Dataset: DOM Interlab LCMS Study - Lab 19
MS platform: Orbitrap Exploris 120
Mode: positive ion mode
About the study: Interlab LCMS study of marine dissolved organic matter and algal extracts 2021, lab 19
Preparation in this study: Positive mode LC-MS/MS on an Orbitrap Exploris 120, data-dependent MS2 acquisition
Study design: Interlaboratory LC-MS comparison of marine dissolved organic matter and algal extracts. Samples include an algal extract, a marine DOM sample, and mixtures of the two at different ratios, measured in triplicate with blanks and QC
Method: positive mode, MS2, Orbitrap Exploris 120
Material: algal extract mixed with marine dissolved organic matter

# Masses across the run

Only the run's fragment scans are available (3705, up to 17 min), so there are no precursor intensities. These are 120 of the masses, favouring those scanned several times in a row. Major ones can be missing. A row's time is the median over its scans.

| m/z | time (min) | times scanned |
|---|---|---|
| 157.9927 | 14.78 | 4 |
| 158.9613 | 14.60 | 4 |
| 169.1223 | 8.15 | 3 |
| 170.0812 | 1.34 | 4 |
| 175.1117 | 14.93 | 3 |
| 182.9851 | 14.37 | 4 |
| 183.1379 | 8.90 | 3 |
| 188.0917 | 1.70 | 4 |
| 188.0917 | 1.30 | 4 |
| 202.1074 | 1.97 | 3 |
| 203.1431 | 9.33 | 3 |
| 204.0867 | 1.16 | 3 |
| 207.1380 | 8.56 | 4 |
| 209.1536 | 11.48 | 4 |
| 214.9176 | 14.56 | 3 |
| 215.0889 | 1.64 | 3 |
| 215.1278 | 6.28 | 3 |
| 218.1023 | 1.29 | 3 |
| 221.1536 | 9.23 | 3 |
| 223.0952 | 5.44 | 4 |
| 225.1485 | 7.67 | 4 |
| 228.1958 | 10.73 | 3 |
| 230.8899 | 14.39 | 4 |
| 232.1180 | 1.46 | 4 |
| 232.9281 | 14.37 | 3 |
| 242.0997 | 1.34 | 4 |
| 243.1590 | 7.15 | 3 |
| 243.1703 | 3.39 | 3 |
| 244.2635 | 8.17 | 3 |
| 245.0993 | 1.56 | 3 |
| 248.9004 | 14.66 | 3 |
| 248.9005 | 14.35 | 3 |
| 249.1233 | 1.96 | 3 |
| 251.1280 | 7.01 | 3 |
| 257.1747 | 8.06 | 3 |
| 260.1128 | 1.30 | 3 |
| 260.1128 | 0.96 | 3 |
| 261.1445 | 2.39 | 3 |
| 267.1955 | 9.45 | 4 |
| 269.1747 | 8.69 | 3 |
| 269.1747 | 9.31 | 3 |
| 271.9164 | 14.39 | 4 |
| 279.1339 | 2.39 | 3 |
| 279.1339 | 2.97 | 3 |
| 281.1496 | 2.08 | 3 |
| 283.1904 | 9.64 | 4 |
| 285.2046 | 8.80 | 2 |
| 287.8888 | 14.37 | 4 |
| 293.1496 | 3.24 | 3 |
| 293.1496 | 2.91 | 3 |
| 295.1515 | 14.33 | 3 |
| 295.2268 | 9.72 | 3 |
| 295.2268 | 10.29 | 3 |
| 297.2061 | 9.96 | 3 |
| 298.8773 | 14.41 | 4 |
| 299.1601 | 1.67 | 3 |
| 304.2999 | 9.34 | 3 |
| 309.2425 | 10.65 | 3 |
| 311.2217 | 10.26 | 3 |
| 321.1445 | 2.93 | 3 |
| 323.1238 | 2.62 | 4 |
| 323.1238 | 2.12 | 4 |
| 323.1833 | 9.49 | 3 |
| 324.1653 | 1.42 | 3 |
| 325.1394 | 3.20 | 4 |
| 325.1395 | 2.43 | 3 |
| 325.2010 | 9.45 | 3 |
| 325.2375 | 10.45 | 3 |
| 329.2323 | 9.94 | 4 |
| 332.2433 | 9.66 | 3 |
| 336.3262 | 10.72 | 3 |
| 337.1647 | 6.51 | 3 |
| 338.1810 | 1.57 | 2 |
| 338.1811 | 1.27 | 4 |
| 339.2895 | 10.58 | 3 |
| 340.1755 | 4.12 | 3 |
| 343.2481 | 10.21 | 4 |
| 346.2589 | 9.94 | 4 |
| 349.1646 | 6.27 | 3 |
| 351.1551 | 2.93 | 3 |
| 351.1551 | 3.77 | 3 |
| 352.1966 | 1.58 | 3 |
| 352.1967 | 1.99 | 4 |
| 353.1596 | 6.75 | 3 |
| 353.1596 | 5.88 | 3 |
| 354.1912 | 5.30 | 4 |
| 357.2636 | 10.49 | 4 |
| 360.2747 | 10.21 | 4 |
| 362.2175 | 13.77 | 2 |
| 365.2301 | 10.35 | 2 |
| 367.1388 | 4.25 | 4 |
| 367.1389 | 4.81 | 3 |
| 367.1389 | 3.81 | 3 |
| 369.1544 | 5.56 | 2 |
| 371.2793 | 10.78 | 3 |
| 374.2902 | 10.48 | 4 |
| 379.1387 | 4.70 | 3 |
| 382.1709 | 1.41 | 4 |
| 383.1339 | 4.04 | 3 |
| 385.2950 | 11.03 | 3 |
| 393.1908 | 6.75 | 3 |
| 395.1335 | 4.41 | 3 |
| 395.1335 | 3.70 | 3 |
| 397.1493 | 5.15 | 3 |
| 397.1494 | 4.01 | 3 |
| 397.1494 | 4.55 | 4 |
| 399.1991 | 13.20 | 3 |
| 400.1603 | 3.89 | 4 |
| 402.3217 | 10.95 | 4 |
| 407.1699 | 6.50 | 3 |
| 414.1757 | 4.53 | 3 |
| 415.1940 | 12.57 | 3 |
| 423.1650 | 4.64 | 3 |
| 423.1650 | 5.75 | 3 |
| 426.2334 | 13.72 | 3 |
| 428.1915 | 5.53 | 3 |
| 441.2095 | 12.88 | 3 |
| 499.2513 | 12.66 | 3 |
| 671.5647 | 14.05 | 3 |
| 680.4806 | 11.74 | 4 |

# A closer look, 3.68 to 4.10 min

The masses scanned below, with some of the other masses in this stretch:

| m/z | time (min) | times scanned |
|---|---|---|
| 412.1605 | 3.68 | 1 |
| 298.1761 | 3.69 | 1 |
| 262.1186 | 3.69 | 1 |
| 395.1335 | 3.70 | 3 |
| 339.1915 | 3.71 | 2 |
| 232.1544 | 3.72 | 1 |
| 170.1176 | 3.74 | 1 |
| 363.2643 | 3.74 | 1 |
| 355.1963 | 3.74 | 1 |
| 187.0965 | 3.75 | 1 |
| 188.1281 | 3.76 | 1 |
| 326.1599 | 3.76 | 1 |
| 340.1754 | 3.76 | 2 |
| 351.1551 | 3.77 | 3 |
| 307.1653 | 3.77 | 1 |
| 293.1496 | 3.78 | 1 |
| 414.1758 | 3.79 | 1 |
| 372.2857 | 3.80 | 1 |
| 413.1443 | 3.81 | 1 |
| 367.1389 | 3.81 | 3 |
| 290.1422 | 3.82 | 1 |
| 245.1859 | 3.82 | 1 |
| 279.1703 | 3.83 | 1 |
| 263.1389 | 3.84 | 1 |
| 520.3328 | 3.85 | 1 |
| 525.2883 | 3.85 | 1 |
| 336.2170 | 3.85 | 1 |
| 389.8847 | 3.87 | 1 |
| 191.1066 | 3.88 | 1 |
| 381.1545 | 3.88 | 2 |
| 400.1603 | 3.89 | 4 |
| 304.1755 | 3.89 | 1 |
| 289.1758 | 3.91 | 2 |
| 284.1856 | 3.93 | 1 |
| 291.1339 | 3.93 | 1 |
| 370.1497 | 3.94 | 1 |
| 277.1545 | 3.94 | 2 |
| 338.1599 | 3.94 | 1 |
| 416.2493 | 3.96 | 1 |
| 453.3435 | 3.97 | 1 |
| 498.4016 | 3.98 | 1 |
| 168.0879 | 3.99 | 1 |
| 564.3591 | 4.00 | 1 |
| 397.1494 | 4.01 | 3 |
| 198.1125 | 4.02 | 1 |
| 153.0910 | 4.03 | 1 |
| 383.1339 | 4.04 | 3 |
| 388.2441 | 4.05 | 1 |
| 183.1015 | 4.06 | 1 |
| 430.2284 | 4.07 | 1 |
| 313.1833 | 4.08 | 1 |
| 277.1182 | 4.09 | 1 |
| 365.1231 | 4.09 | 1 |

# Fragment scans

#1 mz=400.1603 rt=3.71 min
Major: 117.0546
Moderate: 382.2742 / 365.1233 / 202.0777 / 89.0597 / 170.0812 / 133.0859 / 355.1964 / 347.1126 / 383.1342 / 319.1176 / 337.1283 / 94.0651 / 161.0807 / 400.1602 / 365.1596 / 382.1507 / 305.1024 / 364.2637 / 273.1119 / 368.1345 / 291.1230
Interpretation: Ion formula C18H26NO9+; adduct and structure open.
Fragment ions:
- 89.0597 = C4H9O2+
- 117.0546 = C5H9O3+
- 133.0859 = C6H13O3+
- 161.0807 = C7H13O4+
- 170.0812 = C8H12NO3+
- 273.1119 = C16H17O4+
- 291.1230 = C16H19O5+ (C2H7NO4 lost)
- 305.1024 = C16H17O6+
- 319.1176 = C17H19O6+
- 337.1283 = C17H21O7+ (CH5NO2 lost)
- 347.1126 = C18H19O7+ (2 H2O + NH3 lost)
- 365.1233 = C18H21O8+ (H2O + NH3 lost)
- 368.1345 = C17H22NO8+ (CH4O lost)
- 383.1342 = C18H23O9+ (NH3 lost)
- 400.1602 = precursor

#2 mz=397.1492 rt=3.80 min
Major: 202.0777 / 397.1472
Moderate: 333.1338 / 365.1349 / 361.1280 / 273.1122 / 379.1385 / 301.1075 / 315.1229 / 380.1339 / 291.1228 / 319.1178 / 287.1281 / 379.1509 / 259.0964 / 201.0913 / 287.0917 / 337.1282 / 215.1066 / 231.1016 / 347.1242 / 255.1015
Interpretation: Ion C19H25O9+, likely [M+H]+ of C19H24O9; structure open.
Fragment ions:
- 201.0913 = C13H13O2+ (C6H12O7 lost)
- 215.1066 = C14H15O2+ (C5H10O7 lost)
- 231.1016 = C14H15O3+ (C5H10O6 lost)
- 255.1015 = C16H15O3+
- 259.0964 = C15H15O4+ (C4H10O5 lost)
- 273.1122 = C16H17O4+ (C3H8O5 lost)
- 287.0917 = C16H15O5+
- 287.1281 = C17H19O4+ (C2H6O5 lost)
- 291.1228 = C16H19O5+ (C3H6O4 lost)
- 301.1075 = C17H17O5+
- 315.1229 = C18H19O5+
- 319.1178 = C17H19O6+ (C2H6O3 lost)
- 333.1338 = C18H21O6+ (CH2O2 + H2O lost)
- 337.1282 = C17H21O7+ (C2H4O2 lost)
- 361.1280 = C19H21O7+ (2 H2O lost)
- 379.1385 = C19H23O8+ (H2O lost)
- 397.1472 = precursor

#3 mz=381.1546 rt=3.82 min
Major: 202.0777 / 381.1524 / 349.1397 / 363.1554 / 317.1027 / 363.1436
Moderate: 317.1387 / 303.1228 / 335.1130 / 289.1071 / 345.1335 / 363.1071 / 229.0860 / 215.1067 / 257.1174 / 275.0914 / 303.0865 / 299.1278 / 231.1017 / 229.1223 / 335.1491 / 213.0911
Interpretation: Ion C19H25O8+, likely [M+H]+ of C19H24O8; structure open.
Fragment ions:
- 213.0911 = C14H13O2+ (C5H12O6 lost)
- 215.1067 = C14H15O2+ (C5H10O6 lost)
- 229.0860 = C14H13O3+ (C5H12O5 lost)
- 229.1223 = C15H17O2+ (C4H8O6 lost)
- 231.1017 = C14H15O3+ (C5H10O5 lost)
- 257.1174 = C16H17O3+ (C3H8O5 lost)
- 275.0914 = C15H15O5+ (C4H10O3 lost)
- 289.1071 = C16H17O5+ (C3H8O3 lost)
- 299.1278 = C18H19O4+
- 303.0865 = C16H15O6+
- 303.1228 = C17H19O5+ (C2H6O3 lost)
- 317.1027 = C17H17O6+
- 317.1387 = C18H21O5+ (CH2O2 + H2O lost)
- 335.1130 = C17H19O7+ (C2H6O lost)
- 335.1491 = C18H23O6+ (CH2O2 lost)
- 345.1335 = C19H21O6+ (2 H2O lost)
- 363.1436 = C19H23O7+ (H2O lost)
- 381.1524 = precursor

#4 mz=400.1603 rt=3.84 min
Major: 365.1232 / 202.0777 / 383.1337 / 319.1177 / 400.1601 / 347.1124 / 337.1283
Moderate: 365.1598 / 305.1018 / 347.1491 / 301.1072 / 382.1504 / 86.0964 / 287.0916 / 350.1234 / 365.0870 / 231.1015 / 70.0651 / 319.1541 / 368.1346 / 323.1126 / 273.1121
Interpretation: Ion formula C18H26NO9+; adduct and structure open.
Fragment ions:
- 231.1015 = C14H15O3+ (C4H11NO6 lost)
- 273.1121 = C16H17O4+
- 287.0916 = C16H15O5+
- 301.1072 = C17H17O5+
- 305.1018 = C16H17O6+
- 319.1177 = C17H19O6+
- 323.1126 = C16H19O7+ (C2H7NO2 lost)
- 337.1283 = C17H21O7+ (CH5NO2 lost)
- 347.1124 = C18H19O7+ (2 H2O + NH3 lost)
- 350.1234 = C17H20NO7+
- 365.1232 = C18H21O8+ (H2O + NH3 lost)
- 368.1346 = C17H22NO8+ (CH4O lost)
- 382.1504 = C18H24NO8+ (H2O lost)
- 383.1337 = C18H23O9+ (NH3 lost)
- 400.1601 = precursor

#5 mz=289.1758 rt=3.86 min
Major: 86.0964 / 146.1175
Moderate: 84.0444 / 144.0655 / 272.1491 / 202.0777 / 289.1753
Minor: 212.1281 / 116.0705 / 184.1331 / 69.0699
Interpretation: Ion C13H25N2O5+, likely [M+H]+ of C13H24N2O5; structure open. Class: Carboxylic acids and derivatives.
Fragment ions:
- 84.0444 = C4H6NO+
- 86.0964 = C5H12N+
- 144.0655 = C6H10NO3+ (C7H15NO2 lost)
- 146.1175 = C7H16NO2+ (C6H9NO3 lost)
- 212.1281 = C11H18NO3+ (C2H7NO2 lost)
- 272.1491 = C13H22NO5+ (NH3 lost)
- 289.1753 = precursor
Candidates for C13H24N2O5 [M+H]+, with the chance of each:
- COC(=O)C(N)CCC(=O)NC(CC(C)C)C(=O)OC (in silico) (0.13)
- not listed (0.87)

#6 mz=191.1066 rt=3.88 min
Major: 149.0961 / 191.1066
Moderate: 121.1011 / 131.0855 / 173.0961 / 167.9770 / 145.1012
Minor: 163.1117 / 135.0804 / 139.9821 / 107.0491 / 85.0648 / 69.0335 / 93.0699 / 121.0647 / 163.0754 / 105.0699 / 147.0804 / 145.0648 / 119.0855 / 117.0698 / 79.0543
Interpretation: Ion formula C12H15O2+; adduct and structure open.
Fragment ions:
- 69.0335 = C4H5O+ (C8H10O lost)
- 85.0648 = C5H9O+ (C7H6O lost)
- 93.0699 = C7H9+ (C5H6O2 lost)
- 105.0699 = C8H9+ (C4H6O2 lost)
- 107.0491 = C7H7O+ (C5H8O lost)
- 121.0647 = C8H9O+ (C4H6O lost)
- 131.0855 = C10H11+ (C2H4O2 lost)
- 135.0804 = C9H11O+ (C3H4O lost)
- 145.1012 = C11H13+ (CH2O2 lost)
- 149.0961 = C10H13O+ (C2H2O lost)
- 163.0754 = C10H11O2+ (C2H4 lost)
- 163.1117 = C11H15O+ (CO lost)
- 173.0961 = C12H13O+ (H2O lost)
- 191.1066 = precursor

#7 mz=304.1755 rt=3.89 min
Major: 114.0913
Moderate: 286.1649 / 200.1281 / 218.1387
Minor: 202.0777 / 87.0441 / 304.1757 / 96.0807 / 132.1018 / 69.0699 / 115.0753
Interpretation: Ion C14H26NO6+, likely [M+H]+ of C14H25NO6; structure open. Class: Fatty Acyls.
Fragment ions:
- 87.0441 = C4H7O2+
- 96.0807 = C6H10N+
- 114.0913 = C6H12NO+ (C8H14O5 lost)
- 132.1018 = C6H14NO2+ (C8H12O4 lost)
- 200.1281 = C10H18NO3+ (C4H8O3 lost)
- 218.1387 = C10H20NO4+ (C4H6O2 lost)
- 286.1649 = C14H24NO5+ (H2O lost)
- 304.1757 = precursor

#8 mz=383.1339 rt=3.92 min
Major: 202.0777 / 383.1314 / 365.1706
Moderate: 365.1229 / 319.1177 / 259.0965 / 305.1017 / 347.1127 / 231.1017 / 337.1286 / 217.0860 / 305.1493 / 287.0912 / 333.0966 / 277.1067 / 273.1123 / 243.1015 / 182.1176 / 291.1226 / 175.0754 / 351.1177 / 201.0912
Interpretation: Ion C18H23O9+, likely [M+H]+ of C18H22O9; structure open.
Fragment ions:
- 175.0754 = C11H11O2+
- 201.0912 = C13H13O2+ (C5H10O7 lost)
- 217.0860 = C13H13O3+ (C5H10O6 lost)
- 231.1017 = C14H15O3+ (C4H8O6 lost)
- 243.1015 = C15H15O3+ (C3H8O6 lost)
- 259.0965 = C15H15O4+ (C3H8O5 lost)
- 273.1123 = C16H17O4+ (C2H6O5 lost)
- 277.1067 = C15H17O5+ (C3H6O4 lost)
- 287.0912 = C16H15O5+
- 291.1226 = C16H19O5+ (C2H4O4 lost)
- 305.1017 = C16H17O6+ (C2H6O3 lost)
- 319.1177 = C17H19O6+ (CH2O2 + H2O lost)
- 333.0966 = C17H17O7+
- 337.1286 = C17H21O7+ (CH2O2 lost)
- 347.1127 = C18H19O7+ (2 H2O lost)
- 365.1229 = C18H21O8+ (H2O lost)
- 383.1314 = precursor

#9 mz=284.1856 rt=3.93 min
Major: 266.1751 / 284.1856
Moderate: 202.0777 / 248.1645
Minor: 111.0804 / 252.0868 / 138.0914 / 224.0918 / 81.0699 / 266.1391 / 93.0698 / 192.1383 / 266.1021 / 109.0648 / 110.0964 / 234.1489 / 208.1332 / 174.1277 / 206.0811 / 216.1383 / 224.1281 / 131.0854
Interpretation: Ion formula C15H26NO4+; adduct and structure open.
Fragment ions:
- 81.0699 = C6H9+
- 93.0698 = C7H9+ (C8H17NO4 lost)
- 109.0648 = C7H9O+ (C8H17NO3 lost)
- 110.0964 = C7H12N+ (C8H14O4 lost)
- 111.0804 = C7H11O+ (C8H15NO3 lost)
- 138.0914 = C8H12NO+ (C7H14O3 lost)
- 192.1383 = C12H18NO+ (C3H8O3 lost)
- 248.1645 = C15H22NO2+ (2 H2O lost)
- 266.1751 = C15H24NO3+ (H2O lost)
- 284.1856 = precursor

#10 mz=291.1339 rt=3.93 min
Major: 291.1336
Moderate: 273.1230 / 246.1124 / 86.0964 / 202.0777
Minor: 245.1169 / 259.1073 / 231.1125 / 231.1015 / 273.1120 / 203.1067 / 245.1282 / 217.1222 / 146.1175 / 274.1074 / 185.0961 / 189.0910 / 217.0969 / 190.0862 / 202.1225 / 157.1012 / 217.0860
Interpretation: Ion formula C15H19N2O4+; adduct and structure open.
Fragment ions:
- 86.0964 = C5H12N+
- 157.1012 = C12H13+ (C3H6N2O4 lost)
- 185.0961 = C13H13O+ (C2H6N2O3 lost)
- 189.0910 = C12H13O2+ (C3H6N2O2 lost)
- 190.0862 = C11H12NO2+ (C4H7NO2 lost)
- 202.1225 = C13H16NO+ (C2H3NO3 lost)
- 203.1067 = C13H15O2+ (C2H4N2O2 lost)
- 217.0860 = C13H13O3+ (C2H6N2O lost)
- 217.0969 = C12H13N2O2+ (C3H6O2 lost)
- 217.1222 = C14H17O2+ (CH2N2O2 lost)
- 231.1015 = C14H15O3+ (CH4N2O lost)
- 231.1125 = C13H15N2O2+ (C2H4O2 lost)
- 245.1282 = C14H17N2O2+ (CH2O2 lost)
- 246.1124 = C14H16NO3+ (CH3NO lost)
- 259.1073 = C14H15N2O3+ (CH4O lost)
- 273.1230 = C15H17N2O3+ (H2O lost)
- 274.1074 = C15H16NO4+ (NH3 lost)
- 291.1336 = precursor

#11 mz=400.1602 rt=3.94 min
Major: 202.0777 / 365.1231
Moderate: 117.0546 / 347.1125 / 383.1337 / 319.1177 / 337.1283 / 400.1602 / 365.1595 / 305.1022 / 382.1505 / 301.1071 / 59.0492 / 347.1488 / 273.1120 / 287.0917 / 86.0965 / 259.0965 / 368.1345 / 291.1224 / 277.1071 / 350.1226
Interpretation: Ion formula C18H26NO9+; adduct and structure open.
Fragment ions:
- 59.0492 = C3H7O+
- 117.0546 = C5H9O3+
- 259.0965 = C15H15O4+
- 273.1120 = C16H17O4+
- 277.1071 = C15H17O5+ (C3H9NO4 lost)
- 287.0917 = C16H15O5+
- 291.1224 = C16H19O5+ (C2H7NO4 lost)
- 301.1071 = C17H17O5+
- 305.1022 = C16H17O6+
- 319.1177 = C17H19O6+
- 337.1283 = C17H21O7+ (CH5NO2 lost)
- 347.1125 = C18H19O7+ (2 H2O + NH3 lost)
- 350.1226 = C17H20NO7+
- 365.1231 = C18H21O8+ (H2O + NH3 lost)
- 368.1345 = C17H22NO8+ (CH4O lost)
- 382.1505 = C18H24NO8+ (H2O lost)
- 383.1337 = C18H23O9+ (NH3 lost)
- 400.1602 = precursor

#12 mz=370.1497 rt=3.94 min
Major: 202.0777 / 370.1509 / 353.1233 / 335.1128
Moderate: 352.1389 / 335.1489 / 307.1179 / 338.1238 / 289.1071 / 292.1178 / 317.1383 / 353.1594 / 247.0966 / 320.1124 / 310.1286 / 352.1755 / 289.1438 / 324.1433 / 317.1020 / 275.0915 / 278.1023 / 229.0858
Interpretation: Ion formula C17H24NO8+; adduct and structure open.
Fragment ions:
- 229.0858 = C14H13O3+
- 247.0966 = C14H15O4+ (C3H9NO4 lost)
- 275.0915 = C15H15O5+
- 278.1023 = C14H16NO5+ (C3H8O3 lost)
- 289.1071 = C16H17O5+
- 292.1178 = C15H18NO5+ (C2H6O3 lost)
- 307.1179 = C16H19O6+ (CH5NO2 lost)
- 310.1286 = C15H20NO6+ (C2H4O2 lost)
- 317.1020 = C17H17O6+ (2 H2O + NH3 lost)
- 320.1124 = C16H18NO6+
- 324.1433 = C16H22NO6+ (CH2O2 lost)
- 335.1128 = C17H19O7+ (H2O + NH3 lost)
- 338.1238 = C16H20NO7+ (CH4O lost)
- 352.1389 = C17H22NO7+ (H2O lost)
- 353.1233 = C17H21O8+ (NH3 lost)
- 370.1509 = precursor

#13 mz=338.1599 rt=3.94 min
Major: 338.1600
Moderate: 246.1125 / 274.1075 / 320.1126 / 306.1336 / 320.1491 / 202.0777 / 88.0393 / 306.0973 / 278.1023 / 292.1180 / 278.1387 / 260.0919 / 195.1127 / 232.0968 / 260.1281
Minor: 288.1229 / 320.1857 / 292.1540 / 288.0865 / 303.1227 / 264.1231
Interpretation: Best ion formula, uncertain: C17H24NO6+. The call may need more than this one scan.
Fragment ions:
- 88.0393 = C3H6NO2+
- 232.0968 = C13H14NO3+ (C4H10O3 lost)
- 246.1125 = C14H16NO3+ (C3H8O3 lost)
- 260.0919 = C14H14NO4+
- 260.1281 = C15H18NO3+ (C2H6O3 lost)
- 264.1231 = C14H18NO4+ (C3H6O2 lost)
- 274.1075 = C15H16NO4+
- 278.1023 = C14H16NO5+ (C3H8O lost)
- 278.1387 = C15H20NO4+ (C2H4O2 lost)
- 288.1229 = C16H18NO4+
- 292.1180 = C15H18NO5+ (C2H6O lost)
- 292.1540 = C16H22NO4+ (CH2O2 lost)
- 303.1227 = C17H19O5+ (H2O + NH3 lost)
- 306.1336 = C16H20NO5+ (CH4O lost)
- 320.1491 = C17H22NO5+ (H2O lost)
- 338.1600 = precursor

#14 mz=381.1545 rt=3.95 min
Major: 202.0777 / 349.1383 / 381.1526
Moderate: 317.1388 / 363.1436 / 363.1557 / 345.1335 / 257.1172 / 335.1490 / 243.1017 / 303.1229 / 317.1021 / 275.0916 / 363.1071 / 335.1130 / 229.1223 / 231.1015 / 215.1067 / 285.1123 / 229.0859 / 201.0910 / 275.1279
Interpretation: Ion C19H25O8+, likely [M+H]+ of C19H24O8; structure open.
Fragment ions:
- 201.0910 = C13H13O2+ (C6H12O6 lost)
- 215.1067 = C14H15O2+ (C5H10O6 lost)
- 229.0859 = C14H13O3+ (C5H12O5 lost)
- 229.1223 = C15H17O2+ (C4H8O6 lost)
- 231.1015 = C14H15O3+ (C5H10O5 lost)
- 243.1017 = C15H15O3+ (C4H10O5 lost)
- 257.1172 = C16H17O3+ (C3H8O5 lost)
- 275.0916 = C15H15O5+ (C4H10O3 lost)
- 275.1279 = C16H19O4+ (C3H6O4 lost)
- 285.1123 = C17H17O4+
- 303.1229 = C17H19O5+ (C2H6O3 lost)
- 317.1021 = C17H17O6+
- 317.1388 = C18H21O5+ (CH2O2 + H2O lost)
- 335.1130 = C17H19O7+ (C2H6O lost)
- 335.1490 = C18H23O6+ (CH2O2 lost)
- 345.1335 = C19H21O6+ (2 H2O lost)
- 363.1436 = C19H23O7+ (H2O lost)
- 381.1526 = precursor

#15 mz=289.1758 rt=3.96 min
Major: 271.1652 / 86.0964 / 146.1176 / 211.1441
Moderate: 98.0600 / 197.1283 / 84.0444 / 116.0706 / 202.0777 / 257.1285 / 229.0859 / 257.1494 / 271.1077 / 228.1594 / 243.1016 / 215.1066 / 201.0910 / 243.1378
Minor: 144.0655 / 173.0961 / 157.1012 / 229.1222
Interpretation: Ion C13H25N2O5+, likely [M+H]+ of C13H24N2O5; structure open. Class: Carboxylic acids and derivatives.
Fragment ions:
- 84.0444 = C4H6NO+
- 86.0964 = C5H12N+
- 98.0600 = C5H8NO+ (C8H17NO4 lost)
- 116.0706 = C5H10NO2+ (C8H15NO3 lost)
- 144.0655 = C6H10NO3+ (C7H15NO2 lost)
- 146.1176 = C7H16NO2+ (C6H9NO3 lost)
- 157.1012 = C12H13+
- 173.0961 = C12H13O+
- 197.1283 = C10H17N2O2+ (C3H8O3 lost)
- 211.1441 = C11H19N2O2+ (C2H6O3 lost)
- 228.1594 = C12H22NO3+ (CH3NO2 lost)
- 257.1494 = C12H21N2O4+ (CH4O lost)
- 271.1652 = C13H23N2O4+ (H2O lost)

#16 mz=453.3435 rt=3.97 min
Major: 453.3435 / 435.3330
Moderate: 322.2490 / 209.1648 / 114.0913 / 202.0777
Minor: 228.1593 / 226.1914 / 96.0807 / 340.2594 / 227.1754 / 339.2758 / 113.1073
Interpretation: Ion formula C24H45N4O4+; adduct and structure open.
Fragment ions:
- 96.0807 = C6H10N+
- 113.1073 = C6H13N2+
- 114.0913 = C6H12NO+
- 209.1648 = C12H21N2O+
- 226.1914 = C12H24N3O+
- 227.1754 = C12H23N2O2+
- 228.1593 = C12H22NO3+
- 322.2490 = C18H32N3O2+ (C6H13NO2 lost)
- 339.2758 = C18H35N4O2+ (C6H10O2 lost)
- 340.2594 = C18H34N3O3+ (C6H11NO lost)
- 435.3330 = C24H43N4O3+ (H2O lost)
- 453.3435 = precursor

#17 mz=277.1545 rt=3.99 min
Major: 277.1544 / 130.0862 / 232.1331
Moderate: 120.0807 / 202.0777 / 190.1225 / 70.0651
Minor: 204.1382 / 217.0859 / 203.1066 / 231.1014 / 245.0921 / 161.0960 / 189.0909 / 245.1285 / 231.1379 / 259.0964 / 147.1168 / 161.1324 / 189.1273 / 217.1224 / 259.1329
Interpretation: Ion C15H21N2O3+, likely [M+H]+ of C15H20N2O3; structure open. Class: Carboxylic acids and derivatives.
Fragment ions:
- 70.0651 = C4H8N+
- 120.0807 = C8H10N+ (C7H11NO3 lost)
- 130.0862 = C6H12NO2+ (C9H9NO lost)
- 147.1168 = C11H15+ (C4H6N2O3 lost)
- 161.0960 = C11H13O+ (C4H8N2O2 lost)
- 161.1324 = C12H17+ (C3H4N2O3 lost)
- 189.0909 = C12H13O2+ (C3H8N2O lost)
- 189.1273 = C13H17O+ (C2H4N2O2 lost)
- 190.1225 = C12H16NO+ (C3H5NO2 lost)
- 203.1066 = C13H15O2+ (C2H6N2O lost)
- 204.1382 = C13H18NO+ (C2H3NO2 lost)
- 217.0859 = C13H13O3+ (C2H8N2 lost)
- 217.1224 = C14H17O2+ (CH4N2O lost)
- 231.1014 = C14H15O3+ (CH6N2 lost)
- 232.1331 = C14H18NO2+ (CH3NO lost)
- 245.1285 = C14H17N2O2+ (CH4O lost)
- 277.1544 = precursor

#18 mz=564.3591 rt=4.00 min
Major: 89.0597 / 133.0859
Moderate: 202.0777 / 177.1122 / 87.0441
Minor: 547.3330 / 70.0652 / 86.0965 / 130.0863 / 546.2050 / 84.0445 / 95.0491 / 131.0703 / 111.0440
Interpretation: Ion formula C24H54NO13+; adduct and structure open. Class: Organooxygen compounds.
Fragment ions:
- 87.0441 = C4H7O2+
- 89.0597 = C4H9O2+
- 133.0859 = C6H13O3+
- 177.1122 = C8H17O4+
- 547.3330 = C24H51O13+ (NH3 lost)

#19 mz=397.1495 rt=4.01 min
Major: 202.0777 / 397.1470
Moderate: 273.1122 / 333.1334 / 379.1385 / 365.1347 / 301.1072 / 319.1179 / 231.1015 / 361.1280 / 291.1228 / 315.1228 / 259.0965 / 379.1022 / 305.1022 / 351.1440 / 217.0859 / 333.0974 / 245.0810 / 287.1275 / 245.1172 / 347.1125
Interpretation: Ion C19H25O9+, likely [M+H]+ of C19H24O9; structure open.
Fragment ions:
- 217.0859 = C13H13O3+ (C6H12O6 lost)
- 231.1015 = C14H15O3+ (C5H10O6 lost)
- 245.0810 = C14H13O4+ (C5H12O5 lost)
- 245.1172 = C15H17O3+ (C4H8O6 lost)
- 259.0965 = C15H15O4+ (C4H10O5 lost)
- 273.1122 = C16H17O4+ (C3H8O5 lost)
- 287.1275 = C17H19O4+ (C2H6O5 lost)
- 291.1228 = C16H19O5+ (C3H6O4 lost)
- 301.1072 = C17H17O5+
- 305.1022 = C16H17O6+ (C3H8O3 lost)
- 315.1228 = C18H19O5+
- 319.1179 = C17H19O6+ (C2H6O3 lost)
- 333.0974 = C17H17O7+
- 333.1334 = C18H21O6+ (CH2O2 + H2O lost)
- 347.1125 = C18H19O7+
- 351.1440 = C18H23O7+ (CH2O2 lost)
- 361.1280 = C19H21O7+ (2 H2O lost)
- 379.1385 = C19H23O8+ (H2O lost)
- 397.1470 = precursor

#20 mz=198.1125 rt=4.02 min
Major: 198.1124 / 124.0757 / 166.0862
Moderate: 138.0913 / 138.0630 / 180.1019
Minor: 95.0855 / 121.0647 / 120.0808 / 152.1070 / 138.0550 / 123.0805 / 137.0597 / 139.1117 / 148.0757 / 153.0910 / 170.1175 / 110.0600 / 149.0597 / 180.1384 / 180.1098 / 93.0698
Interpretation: Ion formula C10H16NO3+; adduct and structure open.
Fragment ions:
- 95.0855 = C7H11+ (C3H5NO3 lost)
- 110.0600 = C6H8NO+ (C4H8O2 lost)
- 120.0808 = C8H10N+ (C2H6O3 lost)
- 121.0647 = C8H9O+ (C2H7NO2 lost)
- 124.0757 = C7H10NO+ (C3H6O2 lost)
- 137.0597 = C8H9O2+ (C2H7NO lost)
- 138.0550 = C7H8NO2+ (C3H8O lost)
- 138.0913 = C8H12NO+ (C2H4O2 lost)
- 139.1117 = C9H15O+ (CHNO2 lost)
- 148.0757 = C9H10NO+
- 149.0597 = C9H9O2+
- 152.1070 = C9H14NO+ (CH2O2 lost)
- 153.0910 = C9H13O2+ (CH3NO lost)
- 166.0862 = C9H12NO2+ (CH4O lost)
- 170.1175 = C9H16NO2+ (CO lost)
- 180.1019 = C10H14NO2+ (H2O lost)
- 198.1124 = precursor

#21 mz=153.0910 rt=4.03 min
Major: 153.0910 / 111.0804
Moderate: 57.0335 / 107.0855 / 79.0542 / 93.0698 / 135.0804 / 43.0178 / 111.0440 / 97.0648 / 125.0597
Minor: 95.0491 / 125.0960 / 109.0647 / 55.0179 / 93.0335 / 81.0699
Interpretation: Ion formula C9H13O2+; adduct and structure open.
Fragment ions:
- 43.0178 = C2H3O+ (C7H10O lost)
- 55.0179 = C3H3O+ (C6H10O lost)
- 57.0335 = C3H5O+ (C6H8O lost)
- 79.0542 = C6H7+ (C3H6O2 lost)
- 93.0698 = C7H9+ (C2H4O2 lost)
- 95.0491 = C6H7O+ (C3H6O lost)
- 97.0648 = C6H9O+ (C3H4O lost)
- 107.0855 = C8H11+ (CH2O2 lost)
- 109.0647 = C7H9O+ (C2H4O lost)
- 111.0440 = C6H7O2+ (C3H6 lost)
- 111.0804 = C7H11O+ (C2H2O lost)
- 125.0597 = C7H9O2+ (C2H4 lost)
- 125.0960 = C8H13O+ (CO lost)
- 135.0804 = C9H11O+ (H2O lost)
- 153.0910 = precursor

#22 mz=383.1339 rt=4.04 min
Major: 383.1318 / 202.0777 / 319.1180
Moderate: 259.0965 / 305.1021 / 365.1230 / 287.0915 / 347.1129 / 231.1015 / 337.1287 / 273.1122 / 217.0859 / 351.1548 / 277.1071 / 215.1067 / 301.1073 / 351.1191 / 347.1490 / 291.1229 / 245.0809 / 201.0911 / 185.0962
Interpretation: Ion formula C18H23O9+; adduct and structure open.
Fragment ions:
- 185.0962 = C13H13O+ (C5H10O8 lost)
- 201.0911 = C13H13O2+ (C5H10O7 lost)
- 215.1067 = C14H15O2+ (C4H8O7 lost)
- 217.0859 = C13H13O3+ (C5H10O6 lost)
- 231.1015 = C14H15O3+ (C4H8O6 lost)
- 245.0809 = C14H13O4+ (C4H10O5 lost)
- 259.0965 = C15H15O4+ (C3H8O5 lost)
- 273.1122 = C16H17O4+ (C2H6O5 lost)
- 277.1071 = C15H17O5+ (C3H6O4 lost)
- 287.0915 = C16H15O5+
- 291.1229 = C16H19O5+ (C2H4O4 lost)
- 301.1073 = C17H17O5+
- 305.1021 = C16H17O6+ (C2H6O3 lost)
- 319.1180 = C17H19O6+ (CH2O2 + H2O lost)
- 337.1287 = C17H21O7+ (CH2O2 lost)
- 347.1129 = C18H19O7+ (2 H2O lost)
- 365.1230 = C18H21O8+ (H2O lost)
- 383.1318 = precursor

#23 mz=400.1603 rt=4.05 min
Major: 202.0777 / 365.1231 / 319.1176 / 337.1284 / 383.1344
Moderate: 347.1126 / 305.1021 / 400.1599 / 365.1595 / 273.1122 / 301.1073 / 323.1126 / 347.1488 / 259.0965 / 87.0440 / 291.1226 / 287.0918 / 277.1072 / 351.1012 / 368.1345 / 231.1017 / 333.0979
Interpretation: Ion formula C18H26NO9+; adduct and structure open.
Fragment ions:
- 87.0440 = C4H7O2+
- 231.1017 = C14H15O3+ (C4H11NO6 lost)
- 259.0965 = C15H15O4+
- 273.1122 = C16H17O4+
- 277.1072 = C15H17O5+ (C3H9NO4 lost)
- 287.0918 = C16H15O5+
- 291.1226 = C16H19O5+ (C2H7NO4 lost)
- 301.1073 = C17H17O5+
- 305.1021 = C16H17O6+
- 319.1176 = C17H19O6+
- 323.1126 = C16H19O7+ (C2H7NO2 lost)
- 337.1284 = C17H21O7+ (CH5NO2 lost)
- 347.1126 = C18H19O7+ (2 H2O + NH3 lost)
- 365.1231 = C18H21O8+ (H2O + NH3 lost)
- 368.1345 = C17H22NO8+ (CH4O lost)
- 383.1344 = C18H23O9+ (NH3 lost)
- 400.1599 = precursor

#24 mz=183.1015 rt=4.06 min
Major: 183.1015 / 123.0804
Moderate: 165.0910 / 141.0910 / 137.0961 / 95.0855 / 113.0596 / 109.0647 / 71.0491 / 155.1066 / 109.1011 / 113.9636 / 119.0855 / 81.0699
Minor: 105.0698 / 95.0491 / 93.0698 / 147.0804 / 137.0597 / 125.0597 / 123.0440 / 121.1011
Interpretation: Ion formula C10H15O3+; adduct and structure open.
Fragment ions:
- 71.0491 = C4H7O+ (C6H8O2 lost)
- 81.0699 = C6H9+ (C4H6O3 lost)
- 93.0698 = C7H9+ (C3H6O3 lost)
- 95.0491 = C6H7O+ (C4H8O2 lost)
- 95.0855 = C7H11+ (C3H4O3 lost)
- 105.0698 = C8H9+ (C2H6O3 lost)
- 109.0647 = C7H9O+ (C3H6O2 lost)
- 109.1011 = C8H13+ (C2H2O3 lost)
- 113.0596 = C6H9O2+ (C4H6O lost)
- 119.0855 = C9H11+ (CH2O2 + H2O lost)
- 123.0440 = C7H7O2+ (C3H8O lost)
- 125.0597 = C7H9O2+ (C3H6O lost)
- 137.0597 = C8H9O2+ (C2H6O lost)
- 137.0961 = C9H13O+ (CH2O2 lost)
- 141.0910 = C8H13O2+ (C2H2O lost)
- 147.0804 = C10H11O+ (2 H2O lost)
- 155.1066 = C9H15O2+ (CO lost)
- 165.0910 = C10H13O2+ (H2O lost)
- 183.1015 = precursor

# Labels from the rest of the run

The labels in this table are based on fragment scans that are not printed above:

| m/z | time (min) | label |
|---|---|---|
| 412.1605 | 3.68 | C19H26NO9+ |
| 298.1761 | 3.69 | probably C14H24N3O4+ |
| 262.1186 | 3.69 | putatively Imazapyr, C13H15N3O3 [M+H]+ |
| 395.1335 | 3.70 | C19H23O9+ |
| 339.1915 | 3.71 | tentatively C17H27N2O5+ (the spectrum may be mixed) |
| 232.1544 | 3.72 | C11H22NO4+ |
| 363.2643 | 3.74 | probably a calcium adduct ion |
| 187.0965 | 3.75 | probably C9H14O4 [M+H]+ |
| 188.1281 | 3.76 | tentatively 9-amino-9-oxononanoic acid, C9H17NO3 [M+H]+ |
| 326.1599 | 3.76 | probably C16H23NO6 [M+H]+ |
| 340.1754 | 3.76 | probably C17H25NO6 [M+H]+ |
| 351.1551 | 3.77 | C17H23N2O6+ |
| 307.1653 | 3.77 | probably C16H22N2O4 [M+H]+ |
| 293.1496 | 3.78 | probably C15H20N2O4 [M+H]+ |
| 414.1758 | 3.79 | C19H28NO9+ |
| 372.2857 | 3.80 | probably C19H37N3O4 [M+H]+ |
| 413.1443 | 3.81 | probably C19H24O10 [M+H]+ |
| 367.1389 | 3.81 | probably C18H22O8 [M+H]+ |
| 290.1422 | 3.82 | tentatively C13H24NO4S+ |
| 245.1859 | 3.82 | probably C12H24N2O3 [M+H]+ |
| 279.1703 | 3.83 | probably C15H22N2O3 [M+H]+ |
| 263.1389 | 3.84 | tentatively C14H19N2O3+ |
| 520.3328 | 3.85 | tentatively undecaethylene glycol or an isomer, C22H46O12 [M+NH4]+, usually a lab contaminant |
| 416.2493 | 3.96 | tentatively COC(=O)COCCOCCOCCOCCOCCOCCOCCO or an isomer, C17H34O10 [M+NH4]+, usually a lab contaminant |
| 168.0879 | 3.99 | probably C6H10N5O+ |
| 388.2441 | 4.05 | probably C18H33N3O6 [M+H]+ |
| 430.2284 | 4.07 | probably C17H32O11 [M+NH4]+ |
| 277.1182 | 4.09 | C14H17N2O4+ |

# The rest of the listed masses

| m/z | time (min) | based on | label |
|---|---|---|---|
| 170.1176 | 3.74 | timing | probably [M+H-H2O]+ of the molecule that gives 188.1281 (tentatively 9-amino-9-oxononanoic acid) |
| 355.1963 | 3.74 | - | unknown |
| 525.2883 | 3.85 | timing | probably [M+Na]+ of the molecule that gives 520.3328 (tentatively undecaethylene glycol or an isomer), usually a lab contaminant |
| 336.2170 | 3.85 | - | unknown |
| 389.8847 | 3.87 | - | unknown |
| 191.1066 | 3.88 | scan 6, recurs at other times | C12H15O2+ (perhaps background, or a peak's tail) |
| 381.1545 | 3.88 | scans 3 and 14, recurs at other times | probably C19H24O8 [M+H]+ (perhaps background, or a peak's tail) |
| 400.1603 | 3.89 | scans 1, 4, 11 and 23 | C18H26NO9+ |
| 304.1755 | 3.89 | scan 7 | probably C14H25NO6 [M+H]+ |
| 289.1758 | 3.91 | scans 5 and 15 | probably C13H24N2O5 [M+H]+ |
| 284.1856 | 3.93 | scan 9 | C15H26NO4+ |
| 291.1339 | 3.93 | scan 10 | C15H19N2O4+ |
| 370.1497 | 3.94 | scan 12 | C17H24NO8+ |
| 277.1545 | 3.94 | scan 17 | probably C15H20N2O3 [M+H]+ |
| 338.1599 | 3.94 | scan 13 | tentatively C17H24NO6+ |
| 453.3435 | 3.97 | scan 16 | C24H45N4O4+ |
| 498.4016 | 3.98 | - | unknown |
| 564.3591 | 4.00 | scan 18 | C24H54NO13+ |
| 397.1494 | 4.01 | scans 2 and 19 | probably C19H24O9 [M+H]+ |
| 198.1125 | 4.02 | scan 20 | C10H16NO3+ |
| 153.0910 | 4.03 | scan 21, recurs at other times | C9H13O2+ (perhaps background, or a peak's tail) |
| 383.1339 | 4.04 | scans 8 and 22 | probably C18H22O9 [M+H]+ |
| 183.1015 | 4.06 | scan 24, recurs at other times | C10H15O3+ (perhaps background, or a peak's tail) |
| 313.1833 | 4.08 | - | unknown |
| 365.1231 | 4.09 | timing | probably [M+H-H2O]+ of the molecule that gives 383.1339 (C18H22O9) |

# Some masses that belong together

- At 3.76 min, 2 masses probably come from one molecule, tentatively 9-amino-9-oxononanoic acid (C9H17NO3): 188.1281 [M+H]+ and 170.1176 [M+H-H2O]+.
- At 3.85 min, 2 masses probably come from one molecule, tentatively undecaethylene glycol or an isomer (C22H46O12), usually a lab contaminant: 520.3328 [M+NH4]+ and 525.2883 [M+Na]+.
- At 4.04 min, 2 masses probably come from one molecule, C18H22O9: 383.1339 [M+H]+ and 365.1231 [M+H-H2O]+.